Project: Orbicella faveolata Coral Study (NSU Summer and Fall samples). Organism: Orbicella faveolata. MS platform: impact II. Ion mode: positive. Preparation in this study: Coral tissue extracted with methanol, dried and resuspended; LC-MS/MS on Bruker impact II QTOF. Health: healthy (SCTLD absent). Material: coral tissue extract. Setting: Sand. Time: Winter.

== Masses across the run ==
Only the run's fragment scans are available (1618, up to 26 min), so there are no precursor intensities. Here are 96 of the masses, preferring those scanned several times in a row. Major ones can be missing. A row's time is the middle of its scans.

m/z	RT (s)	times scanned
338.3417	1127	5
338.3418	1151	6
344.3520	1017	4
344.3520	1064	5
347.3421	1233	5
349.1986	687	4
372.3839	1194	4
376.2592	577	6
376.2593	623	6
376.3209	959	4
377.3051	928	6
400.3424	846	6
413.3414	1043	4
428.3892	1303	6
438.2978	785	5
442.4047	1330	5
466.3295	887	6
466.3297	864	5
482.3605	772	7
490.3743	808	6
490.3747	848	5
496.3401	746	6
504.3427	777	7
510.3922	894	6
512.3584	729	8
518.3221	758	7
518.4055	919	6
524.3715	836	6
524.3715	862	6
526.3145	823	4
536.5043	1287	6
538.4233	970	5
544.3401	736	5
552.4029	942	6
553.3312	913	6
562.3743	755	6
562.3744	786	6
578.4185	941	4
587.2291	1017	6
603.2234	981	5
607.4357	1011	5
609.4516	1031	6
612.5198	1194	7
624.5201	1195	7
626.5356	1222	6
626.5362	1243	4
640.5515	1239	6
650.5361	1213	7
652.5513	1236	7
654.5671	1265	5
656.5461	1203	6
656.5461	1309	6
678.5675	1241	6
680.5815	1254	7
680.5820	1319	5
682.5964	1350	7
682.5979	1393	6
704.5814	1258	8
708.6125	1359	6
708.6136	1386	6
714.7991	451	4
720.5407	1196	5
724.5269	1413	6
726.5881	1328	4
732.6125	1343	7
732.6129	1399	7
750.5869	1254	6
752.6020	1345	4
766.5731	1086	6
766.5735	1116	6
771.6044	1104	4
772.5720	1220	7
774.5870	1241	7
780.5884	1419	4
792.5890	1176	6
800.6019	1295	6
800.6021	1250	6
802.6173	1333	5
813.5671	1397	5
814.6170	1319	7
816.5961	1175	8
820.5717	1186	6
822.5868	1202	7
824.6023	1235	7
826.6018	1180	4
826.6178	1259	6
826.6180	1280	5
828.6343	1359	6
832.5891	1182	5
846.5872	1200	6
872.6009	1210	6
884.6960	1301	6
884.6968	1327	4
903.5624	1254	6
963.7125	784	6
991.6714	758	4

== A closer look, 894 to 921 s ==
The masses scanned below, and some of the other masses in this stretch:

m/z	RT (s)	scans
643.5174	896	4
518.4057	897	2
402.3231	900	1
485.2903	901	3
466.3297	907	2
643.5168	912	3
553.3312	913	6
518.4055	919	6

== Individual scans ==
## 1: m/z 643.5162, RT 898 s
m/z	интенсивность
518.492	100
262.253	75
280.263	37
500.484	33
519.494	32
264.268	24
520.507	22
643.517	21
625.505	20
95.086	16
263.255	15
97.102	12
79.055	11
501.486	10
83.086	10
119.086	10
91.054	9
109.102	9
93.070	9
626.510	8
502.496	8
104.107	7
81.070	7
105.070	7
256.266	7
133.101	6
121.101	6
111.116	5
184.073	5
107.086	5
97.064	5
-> Ion formula probably C36H72N2O5P+. Estimated probability 0.89.
Peak assignments:
  643.517 C36H72N2O5P+ (precursor)
  625.505 C36H70N2O4P+
  520.507 C34H66NO2+
  518.492 C34H64NO2+
  500.484 C34H62NO+
  280.263 C18H34NO+
  264.268 C18H34N+
  262.253 C18H32N+
  133.101 C10H13+
  121.101 C9H13+
  119.086 C9H11+
  111.116 C8H15+
  109.102 C8H13+
  107.086 C8H11+
  105.070 C8H9+
  104.107 C5H14NO+
  97.102 C7H13+
  97.064 C6H9O+
  95.086 C7H11+
  93.070 C7H9+
  91.054 C7H7+
  83.086 C6H11+
  81.070 C6H9+
  79.055 C6H7+

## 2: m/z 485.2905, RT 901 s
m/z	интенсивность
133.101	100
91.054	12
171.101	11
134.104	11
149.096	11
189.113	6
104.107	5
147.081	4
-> Likely CCCc1ccc(C2OC(C(O)CO)C3OC(c4ccc(CCC)cc4)OC(CCC)C3O2)cc1 (C29H40O6, [M+H]+). Estimated probability 0.73. Likely class: Benzene and substituted derivatives.
Structure candidates for C29H40O6 [M+H]+, most likely first:
  73% CCCc1ccc(C2OC(C(O)CO)C3OC(c4ccc(CCC)cc4)OC(CCC)C3O2)cc1
  27% something else
Peak assignments:
  189.113 C9H17O4+
  171.101 C9H15O3+
  149.096 C10H13O+
  147.081 C10H11O+
  133.101 C10H13+
  91.054 C7H7+ benzyl/tropylium

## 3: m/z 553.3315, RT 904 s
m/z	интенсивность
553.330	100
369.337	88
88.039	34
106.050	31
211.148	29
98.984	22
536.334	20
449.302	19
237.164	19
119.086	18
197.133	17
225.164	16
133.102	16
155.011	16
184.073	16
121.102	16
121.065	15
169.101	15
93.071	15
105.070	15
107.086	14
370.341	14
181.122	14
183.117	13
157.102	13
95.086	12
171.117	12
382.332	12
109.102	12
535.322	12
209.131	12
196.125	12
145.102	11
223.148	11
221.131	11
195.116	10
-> Neutral losses: H2O to 535.322. Small ions: 171.117 C13H15+, 169.101 C13H13+, 157.102 C12H13+, 145.102 C11H13+, 133.102 C10H13+, 121.102 C9H13+, 121.065 C8H9O+, 119.086 C9H11+, 109.102 C8H13+, 107.086 C8H11+, 106.050 C3H8NO3+, 105.070 C8H9+, 95.086 C7H11+, 93.071 C7H9+, 88.039 C3H6NO2+.

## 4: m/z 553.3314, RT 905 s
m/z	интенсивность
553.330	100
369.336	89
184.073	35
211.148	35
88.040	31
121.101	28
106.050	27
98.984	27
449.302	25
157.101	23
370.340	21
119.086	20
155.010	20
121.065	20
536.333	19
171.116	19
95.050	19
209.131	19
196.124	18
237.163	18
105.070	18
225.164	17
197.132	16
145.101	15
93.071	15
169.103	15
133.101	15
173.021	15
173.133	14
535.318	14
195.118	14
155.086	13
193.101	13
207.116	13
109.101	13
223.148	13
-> Small ions: 173.133 C13H17+, 171.116 C13H15+, 157.101 C12H13+, 155.086 C12H11+, 145.101 C11H13+, 133.101 C10H13+, 121.101 C9H13+, 121.065 C8H9O+, 119.086 C9H11+, 109.101 C8H13+, 106.050 C3H8NO3+, 105.070 C8H9+, 95.050 C6H7O+, 93.071 C7H9+, 88.040 C3H6NO2+.

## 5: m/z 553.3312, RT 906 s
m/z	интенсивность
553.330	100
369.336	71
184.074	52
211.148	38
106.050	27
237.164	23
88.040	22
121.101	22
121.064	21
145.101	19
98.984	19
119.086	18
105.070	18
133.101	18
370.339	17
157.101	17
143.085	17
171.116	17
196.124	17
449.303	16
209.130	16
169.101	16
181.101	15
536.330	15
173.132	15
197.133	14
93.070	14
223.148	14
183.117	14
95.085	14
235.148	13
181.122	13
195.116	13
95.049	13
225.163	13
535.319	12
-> Small ions: 173.132 C13H17+, 171.116 C13H15+, 169.101 C13H13+, 145.101 C11H13+, 143.085 C11H11+, 133.101 C10H13+, 121.101 C9H13+, 119.086 C9H11+, 106.050 C3H8NO3+, 105.070 C8H9+, 95.085 C7H11+, 95.049 C6H7O+, 93.070 C7H9+, 88.040 C3H6NO2+.

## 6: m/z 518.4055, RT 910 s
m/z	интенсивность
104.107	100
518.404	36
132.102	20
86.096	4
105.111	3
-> Tentatively LDGCC 18:0, CCCCCCCCCCCCCCCCCC(=O)OCC(O)COC(OCC[N+](C)(C)C)C(=O)[O-] or a related isomer (C28H55NO7, [M+H]+). Estimated probability 0.61.
Peak assignments:
  518.404 C28H56NO7+ (precursor)
  132.102 C6H14NO2+
  104.107 C5H14NO+
  86.096 C5H12N+

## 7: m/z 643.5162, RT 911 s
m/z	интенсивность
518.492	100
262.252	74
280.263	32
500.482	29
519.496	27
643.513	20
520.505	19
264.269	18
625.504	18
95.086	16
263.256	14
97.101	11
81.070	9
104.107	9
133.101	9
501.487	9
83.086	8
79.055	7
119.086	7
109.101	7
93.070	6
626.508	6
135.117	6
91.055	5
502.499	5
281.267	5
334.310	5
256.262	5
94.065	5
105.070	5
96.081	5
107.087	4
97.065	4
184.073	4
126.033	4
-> Tentatively CCCCCCCCCC=CCCC=CC(O)C(COP(=O)(O)CCN)NC(=O)CCCCCCCCCCCCCCC or a related isomer (C36H71N2O5P, [M+H]+). Estimated probability 0.64.
Peak assignments:
  643.513 C36H72N2O5P+ (precursor)
  518.492 C34H64NO2+
  502.499 C34H64NO+
  500.482 C34H62NO+
  334.310 C22H40NO+
  280.263 C18H34NO+
  264.269 C18H34N+
  262.252 C18H32N+
  135.117 C10H15+
  133.101 C10H13+
  119.086 C9H11+
  109.101 C8H13+
  107.087 C8H11+
  105.070 C8H9+
  104.107 C5H14NO+
  97.101 C7H13+
  97.065 C6H9O+
  96.081 C6H10N+
  95.086 C7H11+
  94.065 C6H8N+
  93.070 C7H9+
  91.055 C7H7+
  83.086 C6H11+
  81.070 C6H9+
  79.055 C6H7+

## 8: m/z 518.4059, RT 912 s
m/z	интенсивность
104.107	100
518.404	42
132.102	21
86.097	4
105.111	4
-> Tentatively LDGCC 18:0, CCCCCCCCCCCCCCCCCC(=O)OCC(O)COC(OCC[N+](C)(C)C)C(=O)[O-] or a related isomer (C28H55NO7, [M+H]+). Estimated probability 0.61.
Peak assignments:
  518.404 C28H56NO7+ (precursor)
  132.102 C6H14NO2+
  104.107 C5H14NO+
  86.097 C5H12N+

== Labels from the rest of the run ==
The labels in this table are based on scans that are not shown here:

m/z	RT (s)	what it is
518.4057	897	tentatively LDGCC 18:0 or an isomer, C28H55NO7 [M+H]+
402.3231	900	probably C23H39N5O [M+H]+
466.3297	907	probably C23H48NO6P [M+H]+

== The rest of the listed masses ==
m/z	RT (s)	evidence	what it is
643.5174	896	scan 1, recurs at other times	tentatively C36H72N2O5P+ (perhaps background, or a peak's tail)
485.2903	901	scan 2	likely CCCc1ccc(C2OC(C(O)CO)C3OC(c4ccc(CCC)cc4)OC(CCC)C3O2)cc1, C29H40O6 [M+H]+
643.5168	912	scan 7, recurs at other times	tentatively CCCCCCCCCC=CCCC=CC(O)C(COP(=O)(O)CCN)NC(=O)CCCCCCCCCCCCCCC or an isomer, C36H71N2O5P [M+H]+ (perhaps background, or a peak's tail)
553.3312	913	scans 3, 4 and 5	unknown
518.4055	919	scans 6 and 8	tentatively LDGCC 18:0 or an isomer, C28H55NO7 [M+H]+